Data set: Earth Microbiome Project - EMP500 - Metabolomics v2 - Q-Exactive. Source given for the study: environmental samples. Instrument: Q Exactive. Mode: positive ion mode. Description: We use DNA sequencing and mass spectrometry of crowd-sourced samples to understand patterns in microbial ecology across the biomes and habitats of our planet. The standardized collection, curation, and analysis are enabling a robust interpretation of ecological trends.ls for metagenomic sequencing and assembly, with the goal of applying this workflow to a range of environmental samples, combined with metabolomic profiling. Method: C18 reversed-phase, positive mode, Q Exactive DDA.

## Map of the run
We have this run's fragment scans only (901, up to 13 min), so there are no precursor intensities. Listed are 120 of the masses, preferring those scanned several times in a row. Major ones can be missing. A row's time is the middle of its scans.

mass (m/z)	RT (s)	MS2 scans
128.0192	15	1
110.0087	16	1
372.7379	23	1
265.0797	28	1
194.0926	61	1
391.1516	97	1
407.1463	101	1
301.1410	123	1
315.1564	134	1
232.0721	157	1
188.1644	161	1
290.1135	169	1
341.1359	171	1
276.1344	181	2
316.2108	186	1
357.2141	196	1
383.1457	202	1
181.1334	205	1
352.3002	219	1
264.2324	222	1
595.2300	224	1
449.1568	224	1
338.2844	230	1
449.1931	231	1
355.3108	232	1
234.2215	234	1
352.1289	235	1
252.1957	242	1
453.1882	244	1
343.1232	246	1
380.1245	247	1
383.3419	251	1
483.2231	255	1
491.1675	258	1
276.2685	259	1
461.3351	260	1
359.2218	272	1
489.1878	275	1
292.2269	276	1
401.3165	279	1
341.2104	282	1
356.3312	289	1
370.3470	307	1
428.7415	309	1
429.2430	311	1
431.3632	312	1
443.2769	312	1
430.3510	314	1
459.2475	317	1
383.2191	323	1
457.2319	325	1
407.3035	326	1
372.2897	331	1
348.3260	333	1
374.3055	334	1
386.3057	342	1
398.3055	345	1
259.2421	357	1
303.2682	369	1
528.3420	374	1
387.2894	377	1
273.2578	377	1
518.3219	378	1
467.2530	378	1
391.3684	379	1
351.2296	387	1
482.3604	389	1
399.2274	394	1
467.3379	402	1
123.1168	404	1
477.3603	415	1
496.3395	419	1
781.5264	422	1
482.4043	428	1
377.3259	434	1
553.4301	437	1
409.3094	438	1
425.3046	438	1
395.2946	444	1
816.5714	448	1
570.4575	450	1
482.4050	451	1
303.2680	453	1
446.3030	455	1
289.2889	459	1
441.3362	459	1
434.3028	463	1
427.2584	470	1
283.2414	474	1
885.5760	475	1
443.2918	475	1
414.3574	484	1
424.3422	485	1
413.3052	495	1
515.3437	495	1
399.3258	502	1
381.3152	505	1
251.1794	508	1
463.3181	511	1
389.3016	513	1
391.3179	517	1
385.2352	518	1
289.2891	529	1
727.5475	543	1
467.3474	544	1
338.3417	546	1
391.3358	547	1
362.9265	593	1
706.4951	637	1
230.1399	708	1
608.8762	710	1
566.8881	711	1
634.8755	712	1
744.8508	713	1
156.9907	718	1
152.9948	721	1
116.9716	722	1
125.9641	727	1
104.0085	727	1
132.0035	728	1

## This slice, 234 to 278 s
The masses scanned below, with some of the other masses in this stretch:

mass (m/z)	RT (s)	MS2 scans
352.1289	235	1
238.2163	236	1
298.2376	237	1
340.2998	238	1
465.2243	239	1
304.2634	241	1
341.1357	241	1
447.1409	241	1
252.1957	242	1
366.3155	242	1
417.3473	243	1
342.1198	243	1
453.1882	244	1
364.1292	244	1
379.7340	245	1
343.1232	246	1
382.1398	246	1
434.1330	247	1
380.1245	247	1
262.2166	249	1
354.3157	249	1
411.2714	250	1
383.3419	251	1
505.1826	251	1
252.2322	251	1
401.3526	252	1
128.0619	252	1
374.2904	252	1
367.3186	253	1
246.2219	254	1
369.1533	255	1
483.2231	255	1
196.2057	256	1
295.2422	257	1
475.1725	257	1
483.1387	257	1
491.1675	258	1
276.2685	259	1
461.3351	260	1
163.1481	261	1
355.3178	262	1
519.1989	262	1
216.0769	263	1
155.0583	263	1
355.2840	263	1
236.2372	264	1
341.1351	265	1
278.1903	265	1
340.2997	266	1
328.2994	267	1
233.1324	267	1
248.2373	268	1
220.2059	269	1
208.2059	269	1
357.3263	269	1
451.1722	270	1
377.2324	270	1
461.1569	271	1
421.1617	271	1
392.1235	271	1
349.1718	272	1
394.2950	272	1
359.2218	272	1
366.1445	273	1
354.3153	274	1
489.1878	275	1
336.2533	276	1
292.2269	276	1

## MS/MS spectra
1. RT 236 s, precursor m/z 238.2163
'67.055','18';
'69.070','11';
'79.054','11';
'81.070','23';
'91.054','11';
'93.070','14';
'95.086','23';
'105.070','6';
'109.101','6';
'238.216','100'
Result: Ion formula C15H28NO+; adduct and structure open. (p = 0.95).
Peak formulas, by exact mass:
- 67.055 C5H7+
- 69.070 C5H9+
- 79.054 C6H7+
- 81.070 C6H9+
- 91.054 C7H7+
- 93.070 C7H9+
- 95.086 C7H11+
- 105.070 C8H9+
- 109.101 C8H13+
- 238.216 C15H28NO+ precursor

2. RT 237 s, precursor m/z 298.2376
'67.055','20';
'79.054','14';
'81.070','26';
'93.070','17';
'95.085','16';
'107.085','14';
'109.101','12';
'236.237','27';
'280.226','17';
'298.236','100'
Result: Ion formula C17H32NO3+; adduct and structure open. (p = 0.99).
Peak formulas, by exact mass:
- 67.055 C5H7+
- 79.054 C6H7+
- 81.070 C6H9+
- 93.070 C7H9+
- 95.085 C7H11+
- 107.085 C8H11+
- 109.101 C8H13+
- 236.237 C16H30N+
- 280.226 C17H30NO2+
- 298.236 C17H32NO3+ precursor

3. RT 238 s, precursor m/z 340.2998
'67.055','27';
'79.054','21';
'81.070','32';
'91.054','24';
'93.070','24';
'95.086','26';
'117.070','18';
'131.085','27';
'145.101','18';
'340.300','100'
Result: Ion formula probably C24H38N+. (p = 0.59).
Peak formulas, by exact mass:
- 67.055 C5H7+
- 79.054 C6H7+
- 81.070 C6H9+
- 91.054 C7H7+
- 93.070 C7H9+
- 95.086 C7H11+
- 117.070 C9H9+
- 131.085 C10H11+
- 145.101 C11H13+
- 340.300 C24H38N+ precursor

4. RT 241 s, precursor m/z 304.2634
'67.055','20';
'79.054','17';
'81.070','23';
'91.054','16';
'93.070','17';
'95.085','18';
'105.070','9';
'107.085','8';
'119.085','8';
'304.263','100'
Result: Ion formula C20H34NO+; adduct and structure open. (p = 1.00).
Peak formulas, by exact mass:
- 67.055 C5H7+
- 79.054 C6H7+
- 81.070 C6H9+
- 91.054 C7H7+
- 93.070 C7H9+
- 95.085 C7H11+
- 105.070 C8H9+
- 107.085 C8H11+
- 119.085 C9H11+
- 304.263 C20H34NO+ precursor

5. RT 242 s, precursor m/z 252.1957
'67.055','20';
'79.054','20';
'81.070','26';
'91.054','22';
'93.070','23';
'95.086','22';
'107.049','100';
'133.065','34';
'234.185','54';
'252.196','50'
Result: Ion formula C15H26NO2+; adduct and structure open. (p = 0.99).
Peak formulas, by exact mass:
- 67.055 C5H7+
- 79.054 C6H7+
- 81.070 C6H9+
- 91.054 C7H7+
- 93.070 C7H9+
- 95.086 C7H11+
- 107.049 C7H7O+
- 133.065 C9H9O+
- 234.185 C15H24NO+
- 252.196 C15H26NO2+ precursor

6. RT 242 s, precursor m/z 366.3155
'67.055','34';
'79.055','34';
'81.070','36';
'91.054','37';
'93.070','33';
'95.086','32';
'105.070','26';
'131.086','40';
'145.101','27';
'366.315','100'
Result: Level 4: C26H40N+.
Peak formulas, by exact mass:
- 67.055 C5H7+
- 79.055 C6H7+
- 81.070 C6H9+
- 91.054 C7H7+
- 93.070 C7H9+
- 95.086 C7H11+
- 105.070 C8H9+
- 131.086 C10H11+
- 145.101 C11H13+
- 366.315 C26H40N+ precursor

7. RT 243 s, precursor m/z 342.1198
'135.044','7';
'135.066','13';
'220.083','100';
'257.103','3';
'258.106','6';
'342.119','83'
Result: Ion C16H16N5O4+, likely [M+H]+ of C16H15N5O4; structure open. (p = 0.95).
Chance of each structure for C16H15N5O4 [M+H]+:
- clathridine A, CN1C(=O)N=C(Nc2nc(Cc3ccc4c(c3)OCO4)cn2C)C1=O (45%)
- CNC1=NC(=Nc2nc(Cc3ccc4c(c3)OCO4)cn2C)C(=O)O1 (20%)
- other (35%)
Peak formulas, by exact mass:
- 135.044 C8H7O2+
- 135.066 C6H7N4+
- 220.083 C9H10N5O2+
- 342.119 C16H16N5O4+ precursor

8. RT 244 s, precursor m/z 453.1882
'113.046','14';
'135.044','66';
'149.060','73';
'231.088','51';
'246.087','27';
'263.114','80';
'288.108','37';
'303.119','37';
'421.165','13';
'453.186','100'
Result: Ion C22H25N6O5+, likely [M+H]+ of C22H24N6O5; structure open. (p = 0.91).
Peak formulas, by exact mass:
- 135.044 C8H7O2+
- 149.060 C9H9O2+
- 231.088 C11H11N4O2+
- 246.087 C12H12N3O3+
- 263.114 C12H15N4O3+
- 288.108 C13H14N5O3+
- 303.119 C13H15N6O3+
- 453.186 C22H25N6O5+ precursor

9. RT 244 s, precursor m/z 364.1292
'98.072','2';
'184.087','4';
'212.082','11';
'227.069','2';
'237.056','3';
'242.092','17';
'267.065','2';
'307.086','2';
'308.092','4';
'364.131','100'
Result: Ion C20H18N3O4+, likely [M+H]+ of C20H17N3O4; structure open. (p = 0.94).
Peak formulas, by exact mass:
- 98.072 C4H8N3+
- 184.087 C11H10N3+
- 212.082 C12H10N3O+
- 227.069 C12H9N3O2+•
- 242.092 C13H12N3O2+
- 267.065 C16H11O4+
- 308.092 C18H14NO4+
- 364.131 C20H18N3O4+ precursor

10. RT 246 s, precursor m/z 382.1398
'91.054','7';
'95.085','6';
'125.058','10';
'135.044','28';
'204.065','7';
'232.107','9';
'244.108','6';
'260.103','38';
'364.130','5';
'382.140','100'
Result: Ion C20H20N3O5+, likely [M+H]+ of C20H19N3O5; structure open. (p = 0.80).
Peak formulas, by exact mass:
- 91.054 C7H7+
- 95.085 C7H11+
- 125.058 C5H7N3O+•
- 135.044 C8H7O2+
- 204.065 C11H10NO3+
- 232.107 C12H14N3O2+
- 244.108 C13H14N3O2+
- 260.103 C13H14N3O3+
- 364.130 C20H18N3O4+
- 382.140 C20H20N3O5+ precursor

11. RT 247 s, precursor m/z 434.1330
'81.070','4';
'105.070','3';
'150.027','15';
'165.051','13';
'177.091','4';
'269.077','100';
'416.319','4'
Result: Ion formula probably C21H21N3NaO6+. Another ion of the same compound would help confirm this. (p = 0.56).
Peak formulas, by exact mass:
- 150.027 C4H5N3NaO2+
- 165.051 C4H9N2O5+
- 269.077 C11H13N2O6+

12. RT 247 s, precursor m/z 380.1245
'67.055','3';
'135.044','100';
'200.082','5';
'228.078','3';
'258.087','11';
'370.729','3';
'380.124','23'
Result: Ion C20H18N3O5+, likely [M+H]+ of C20H17N3O5; structure open. (p = 0.93). Class: Benzodioxoles.
Peak formulas, by exact mass:
- 135.044 C8H7O2+
- 200.082 C11H10N3O+
- 258.087 C13H12N3O3+
- 380.124 C20H18N3O5+ precursor

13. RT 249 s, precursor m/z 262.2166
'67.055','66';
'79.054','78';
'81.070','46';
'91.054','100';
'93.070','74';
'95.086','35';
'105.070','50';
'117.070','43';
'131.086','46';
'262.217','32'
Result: Ion formula C17H28NO+; adduct and structure open. (p = 0.99).
Peak formulas, by exact mass:
- 67.055 C5H7+
- 79.054 C6H7+
- 81.070 C6H9+
- 91.054 C7H7+
- 93.070 C7H9+
- 95.086 C7H11+
- 105.070 C8H9+
- 117.070 C9H9+
- 131.086 C10H11+
- 262.217 C17H28NO+ precursor

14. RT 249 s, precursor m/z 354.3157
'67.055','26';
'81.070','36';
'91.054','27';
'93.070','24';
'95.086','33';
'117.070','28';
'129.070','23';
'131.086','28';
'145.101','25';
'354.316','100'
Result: The ion is best explained as C25H40N+.
Peak formulas, by exact mass:
- 67.055 C5H7+
- 81.070 C6H9+
- 91.054 C7H7+
- 93.070 C7H9+
- 95.086 C7H11+
- 117.070 C9H9+
- 129.070 C10H9+
- 131.086 C10H11+
- 145.101 C11H13+
- 354.316 C25H40N+ precursor

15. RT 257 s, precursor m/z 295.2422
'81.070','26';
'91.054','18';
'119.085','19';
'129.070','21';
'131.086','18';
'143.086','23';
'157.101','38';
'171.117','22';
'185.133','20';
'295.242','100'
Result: Ion formula probably C22H31+. (p = 0.82).
Peak formulas, by exact mass:
- 81.070 C6H9+
- 91.054 C7H7+
- 119.085 C9H11+
- 129.070 C10H9+
- 131.086 C10H11+
- 143.086 C11H11+
- 157.101 C12H13+
- 171.117 C13H15+
- 185.133 C14H17+
- 295.242 C22H31+ precursor

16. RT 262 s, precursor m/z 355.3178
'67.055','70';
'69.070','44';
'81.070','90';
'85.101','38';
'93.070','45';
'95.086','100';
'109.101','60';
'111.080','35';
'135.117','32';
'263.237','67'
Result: Ion formula probably C22H43O3+. (p = 0.72).
Peak formulas, by exact mass:
- 67.055 C5H7+
- 69.070 C5H9+
- 81.070 C6H9+
- 85.101 C6H13+
- 93.070 C7H9+
- 95.086 C7H11+
- 109.101 C8H13+
- 111.080 C7H11O+
- 135.117 C10H15+

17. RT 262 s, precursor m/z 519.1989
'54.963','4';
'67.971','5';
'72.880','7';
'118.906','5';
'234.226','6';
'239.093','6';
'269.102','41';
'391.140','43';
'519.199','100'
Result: Ion formula probably C25H36KO9+. Another ion of the same compound would help confirm this.

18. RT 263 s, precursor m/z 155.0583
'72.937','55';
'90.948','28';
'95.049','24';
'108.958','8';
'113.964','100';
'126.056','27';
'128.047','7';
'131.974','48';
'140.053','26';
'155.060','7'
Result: By mass alone: 95.049 C6H7O+.

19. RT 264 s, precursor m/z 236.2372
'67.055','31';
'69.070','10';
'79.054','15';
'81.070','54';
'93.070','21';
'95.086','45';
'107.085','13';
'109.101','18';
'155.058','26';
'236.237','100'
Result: Ion formula C16H30N+; adduct and structure open. (p = 0.99).
Peak formulas, by exact mass:
- 67.055 C5H7+
- 69.070 C5H9+
- 79.054 C6H7+
- 81.070 C6H9+
- 93.070 C7H9+
- 95.086 C7H11+
- 107.085 C8H11+
- 109.101 C8H13+
- 236.237 C16H30N+ precursor

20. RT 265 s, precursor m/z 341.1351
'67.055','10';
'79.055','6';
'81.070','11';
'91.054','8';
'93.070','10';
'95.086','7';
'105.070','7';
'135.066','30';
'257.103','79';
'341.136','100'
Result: By mass alone: 135.066 C6H7N4+, 105.070 C8H9+, 95.086 C7H11+, 93.070 C7H9+, 91.054 C7H7+, 81.070 C6H9+, 79.055 C6H7+, 67.055 C5H7+.

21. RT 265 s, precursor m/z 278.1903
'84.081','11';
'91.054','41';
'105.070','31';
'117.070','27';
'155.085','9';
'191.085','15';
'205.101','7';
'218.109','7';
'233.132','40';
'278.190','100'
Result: [M+H]+, C20H23N, CN(C)CCC=C1c2ccccc2CCc2ccccc21, Amitriptyline [level 2].
Peak formulas, by exact mass:
- 84.081 C5H10N+
- 91.054 C7H7+ benzyl/tropylium
- 105.070 C8H9+
- 117.070 C9H9+
- 155.085 C12H11+
- 191.085 C15H11+
- 205.101 C16H13+
- 218.109 C17H14+•
- 233.132 C18H17+
- 278.190 C20H24N+ precursor

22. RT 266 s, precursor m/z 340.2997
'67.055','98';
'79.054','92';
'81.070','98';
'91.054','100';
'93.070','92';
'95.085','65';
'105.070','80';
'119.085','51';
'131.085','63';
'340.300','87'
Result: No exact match. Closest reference: Conessine, CC1C2CCC3C4CC=C5CC(N(C)C)CCC5(C)C4CCC32CN1C ([M+H]+ 357.3264), shifted by -17.0265 (-H3N). Ion formula C24H38N+. Probably ammonia lost, in the source or from an ammonium adduct; the site is not known. The scaffold is a hypothesis.
Peak formulas, by exact mass:
- 67.055 C5H7+
- 79.054 C6H7+
- 81.070 C6H9+
- 91.054 C7H7+
- 93.070 C7H9+
- 95.085 C7H11+
- 105.070 C8H9+
- 119.085 C9H11+
- 131.085 C10H11+
- 340.300 C24H38N+ precursor

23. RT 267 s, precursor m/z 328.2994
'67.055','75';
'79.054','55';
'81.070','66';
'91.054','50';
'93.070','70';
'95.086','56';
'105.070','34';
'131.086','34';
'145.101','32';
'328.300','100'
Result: Ranked ion formulas (unconfirmed): C23H38N+ 0.87. If C23H38N+: peaks explained: 145.101 C11H13+, 131.086 C10H11+, 105.070 C8H9+, 95.086 C7H11+, 93.070 C7H9+, 91.054 C7H7+, 81.070 C6H9+, 79.054 C6H7+, 67.055 C5H7+.

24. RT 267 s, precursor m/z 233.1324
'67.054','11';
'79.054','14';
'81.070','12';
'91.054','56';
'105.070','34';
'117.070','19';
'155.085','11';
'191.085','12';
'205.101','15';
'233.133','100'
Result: Ion formula C18H17+; adduct and structure open. (p = 1.00).
Peak formulas, by exact mass:
- 67.054 C5H7+
- 79.054 C6H7+
- 81.070 C6H9+
- 91.054 C7H7+
- 105.070 C8H9+
- 117.070 C9H9+
- 155.085 C12H11+
- 191.085 C15H11+
- 205.101 C16H13+
- 233.133 C18H17+ precursor

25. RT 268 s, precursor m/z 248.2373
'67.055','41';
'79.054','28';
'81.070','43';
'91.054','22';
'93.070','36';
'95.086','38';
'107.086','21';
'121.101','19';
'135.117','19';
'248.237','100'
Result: Ion formula C17H30N+; adduct and structure open. (p = 1.00).
Peak formulas, by exact mass:
- 67.055 C5H7+
- 79.054 C6H7+
- 81.070 C6H9+
- 91.054 C7H7+
- 93.070 C7H9+
- 95.086 C7H11+
- 107.086 C8H11+
- 135.117 C10H15+
- 248.237 C17H30N+ precursor

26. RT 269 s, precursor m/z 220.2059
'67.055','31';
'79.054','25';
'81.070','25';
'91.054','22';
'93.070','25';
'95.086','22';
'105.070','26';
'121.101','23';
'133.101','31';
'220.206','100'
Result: Ion formula C15H26N+; adduct and structure open. (p = 1.00).
Peak formulas, by exact mass:
- 67.055 C5H7+
- 79.054 C6H7+
- 81.070 C6H9+
- 91.054 C7H7+
- 93.070 C7H9+
- 95.086 C7H11+
- 105.070 C8H9+
- 133.101 C10H13+
- 220.206 C15H26N+ precursor

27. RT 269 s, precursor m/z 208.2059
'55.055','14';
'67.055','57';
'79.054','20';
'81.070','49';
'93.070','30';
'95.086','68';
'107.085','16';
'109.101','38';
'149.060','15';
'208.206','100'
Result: Ion formula C14H26N+; adduct and structure open. (p = 0.99).
Peak formulas, by exact mass:
- 55.055 C4H7+
- 67.055 C5H7+
- 79.054 C6H7+
- 81.070 C6H9+
- 93.070 C7H9+
- 95.086 C7H11+
- 107.085 C8H11+
- 109.101 C8H13+
- 208.206 C14H26N+ precursor

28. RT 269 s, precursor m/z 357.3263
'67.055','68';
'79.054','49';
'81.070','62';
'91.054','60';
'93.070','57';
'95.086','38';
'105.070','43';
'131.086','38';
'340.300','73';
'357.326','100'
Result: Ion C24H41N2+, likely [M+H]+ of C24H40N2; structure open. (p = 0.98).
Peak formulas, by exact mass:
- 67.055 C5H7+
- 79.054 C6H7+
- 81.070 C6H9+
- 91.054 C7H7+
- 93.070 C7H9+
- 95.086 C7H11+
- 105.070 C8H9+
- 131.086 C10H11+
- 340.300 C24H38N+
- 357.326 C24H41N2+ precursor

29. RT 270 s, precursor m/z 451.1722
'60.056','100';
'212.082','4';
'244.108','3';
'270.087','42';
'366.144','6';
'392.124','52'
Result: Ion formula probably C24H28NaO7+. Another ion of the same compound would help confirm this. (p = 0.63).
Peak formulas, by exact mass:
- 270.087 C14H15NaO4+•
- 392.124 C21H21NaO6+•

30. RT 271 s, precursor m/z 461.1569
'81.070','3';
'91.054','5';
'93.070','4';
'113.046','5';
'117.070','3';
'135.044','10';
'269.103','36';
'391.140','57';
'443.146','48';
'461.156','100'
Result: Mass differences fit H2O to 443.146. By mass alone: 117.070 C9H9+, 93.070 C7H9+, 91.054 C7H7+, 81.070 C6H9+.

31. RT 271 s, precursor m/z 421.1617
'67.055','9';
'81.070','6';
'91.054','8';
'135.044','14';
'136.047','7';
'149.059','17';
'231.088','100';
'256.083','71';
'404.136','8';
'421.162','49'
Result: Ion formula probably C21H21N6O4+. (p = 0.55).
Peak formulas, by exact mass:
- 67.055 C5H7+
- 81.070 C6H9+
- 91.054 C7H7+
- 135.044 C8H7O2+
- 149.059 C9H9O2+
- 231.088 C11H11N4O2+
- 256.083 C12H10N5O2+
- 404.136 C21H18N5O4+
- 421.162 C21H21N6O4+ precursor

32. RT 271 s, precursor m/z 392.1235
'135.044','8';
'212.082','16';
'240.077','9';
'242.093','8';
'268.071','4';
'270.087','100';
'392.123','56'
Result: Ranked ion formulas (unconfirmed): C21H18N3O5+ 0.08.

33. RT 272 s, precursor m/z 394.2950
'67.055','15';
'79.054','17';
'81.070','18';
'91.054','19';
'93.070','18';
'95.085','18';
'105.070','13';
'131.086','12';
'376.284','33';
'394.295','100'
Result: Ion formula C23H40NO4+; adduct and structure open. (p = 0.99).
Peak formulas, by exact mass:
- 67.055 C5H7+
- 79.054 C6H7+
- 81.070 C6H9+
- 91.054 C7H7+
- 93.070 C7H9+
- 95.085 C7H11+
- 105.070 C8H9+
- 131.086 C10H11+
- 376.284 C23H38NO3+
- 394.295 C23H40NO4+ precursor

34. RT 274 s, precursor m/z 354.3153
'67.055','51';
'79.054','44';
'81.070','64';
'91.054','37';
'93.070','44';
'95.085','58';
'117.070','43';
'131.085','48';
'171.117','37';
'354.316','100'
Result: The ion is best explained as C25H40N+.
Peak formulas, by exact mass:
- 67.055 C5H7+
- 79.054 C6H7+
- 81.070 C6H9+
- 91.054 C7H7+
- 93.070 C7H9+
- 95.085 C7H11+
- 117.070 C9H9+
- 131.085 C10H11+
- 171.117 C13H15+
- 354.316 C25H40N+ precursor

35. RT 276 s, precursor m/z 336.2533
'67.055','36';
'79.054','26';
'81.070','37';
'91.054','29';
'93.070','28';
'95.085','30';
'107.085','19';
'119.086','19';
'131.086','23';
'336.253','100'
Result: Ion formula C20H34NO3+; adduct and structure open. (p = 1.00).
Peak formulas, by exact mass:
- 67.055 C5H7+
- 79.054 C6H7+
- 81.070 C6H9+
- 91.054 C7H7+
- 93.070 C7H9+
- 95.085 C7H11+
- 107.085 C8H11+
- 119.086 C9H11+
- 131.086 C10H11+
- 336.253 C20H34NO3+ precursor

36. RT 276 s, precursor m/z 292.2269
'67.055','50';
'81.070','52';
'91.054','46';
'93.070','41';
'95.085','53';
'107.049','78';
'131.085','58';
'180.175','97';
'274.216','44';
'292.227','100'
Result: Ion formula C18H30NO2+; adduct and structure open. (p = 0.99).
Peak formulas, by exact mass:
- 67.055 C5H7+
- 81.070 C6H9+
- 91.054 C7H7+
- 93.070 C7H9+
- 95.085 C7H11+
- 107.049 C7H7O+
- 131.085 C10H11+
- 180.175 C12H22N+
- 274.216 C18H28NO+
- 292.227 C18H30NO2+ precursor

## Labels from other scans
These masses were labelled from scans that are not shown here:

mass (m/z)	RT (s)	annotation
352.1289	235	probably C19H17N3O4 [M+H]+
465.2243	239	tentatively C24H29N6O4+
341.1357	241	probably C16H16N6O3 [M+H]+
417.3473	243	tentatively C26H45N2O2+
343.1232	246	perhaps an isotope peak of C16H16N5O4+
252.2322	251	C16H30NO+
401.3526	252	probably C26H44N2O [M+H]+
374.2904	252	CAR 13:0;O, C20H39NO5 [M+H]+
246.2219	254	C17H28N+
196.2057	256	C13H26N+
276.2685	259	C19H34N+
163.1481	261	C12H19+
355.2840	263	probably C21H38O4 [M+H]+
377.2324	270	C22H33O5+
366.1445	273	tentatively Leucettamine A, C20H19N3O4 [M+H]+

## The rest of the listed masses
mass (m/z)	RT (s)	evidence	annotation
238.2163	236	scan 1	C15H28NO+
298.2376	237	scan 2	C17H32NO3+
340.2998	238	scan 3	tentatively C24H38N+
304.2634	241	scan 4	C20H34NO+
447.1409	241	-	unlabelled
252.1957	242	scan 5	C15H26NO2+
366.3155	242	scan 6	C26H40N+
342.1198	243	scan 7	probably C16H15N5O4 [M+H]+
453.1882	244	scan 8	probably C22H24N6O5 [M+H]+
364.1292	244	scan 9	probably C20H17N3O4 [M+H]+
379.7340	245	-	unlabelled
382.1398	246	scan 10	probably C20H19N3O5 [M+H]+
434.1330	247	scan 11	tentatively C21H21N3NaO6+
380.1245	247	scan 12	probably C20H17N3O5 [M+H]+
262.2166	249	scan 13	C17H28NO+
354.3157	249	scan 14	C25H40N+
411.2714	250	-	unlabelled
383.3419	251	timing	probably [M+H-H2O]+ of the molecule that gives 401.3526 (C26H44N2O)
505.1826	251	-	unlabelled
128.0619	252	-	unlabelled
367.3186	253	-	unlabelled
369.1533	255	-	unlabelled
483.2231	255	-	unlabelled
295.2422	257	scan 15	tentatively C22H31+
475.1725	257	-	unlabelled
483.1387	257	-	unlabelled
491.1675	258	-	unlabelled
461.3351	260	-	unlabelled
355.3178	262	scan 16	tentatively C22H43O3+
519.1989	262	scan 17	tentatively C25H36KO9+
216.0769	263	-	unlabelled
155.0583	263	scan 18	unlabelled
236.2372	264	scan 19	C16H30N+
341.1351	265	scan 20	unlabelled
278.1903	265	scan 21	putatively Amitriptyline, C20H23N [M+H]+
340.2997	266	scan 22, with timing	probably [M+H-NH3]+ of the molecule that gives 357.3263 (C24H40N2)
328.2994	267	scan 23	unlabelled
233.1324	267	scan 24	C18H17+
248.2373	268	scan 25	C17H30N+
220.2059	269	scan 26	C15H26N+
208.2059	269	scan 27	C14H26N+
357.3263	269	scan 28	probably C24H40N2 [M+H]+
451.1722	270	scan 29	tentatively C24H28NaO7+
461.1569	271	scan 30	unlabelled
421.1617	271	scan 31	tentatively C21H21N6O4+
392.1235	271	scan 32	unlabelled
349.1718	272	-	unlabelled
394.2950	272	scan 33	C23H40NO4+
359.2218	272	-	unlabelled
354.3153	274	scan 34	C25H40N+
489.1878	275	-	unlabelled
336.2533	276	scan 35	C20H34NO3+
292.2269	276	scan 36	C18H30NO2+

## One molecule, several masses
- At 252 s, 2 masses probably come from one molecule, C26H44N2O: 401.3526 [M+H]+ and 383.3419 [M+H-H2O]+.
- At 269 s, 2 masses probably come from one molecule, C24H40N2: 357.3263 [M+H]+ and 340.2997 [M+H-NH3]+.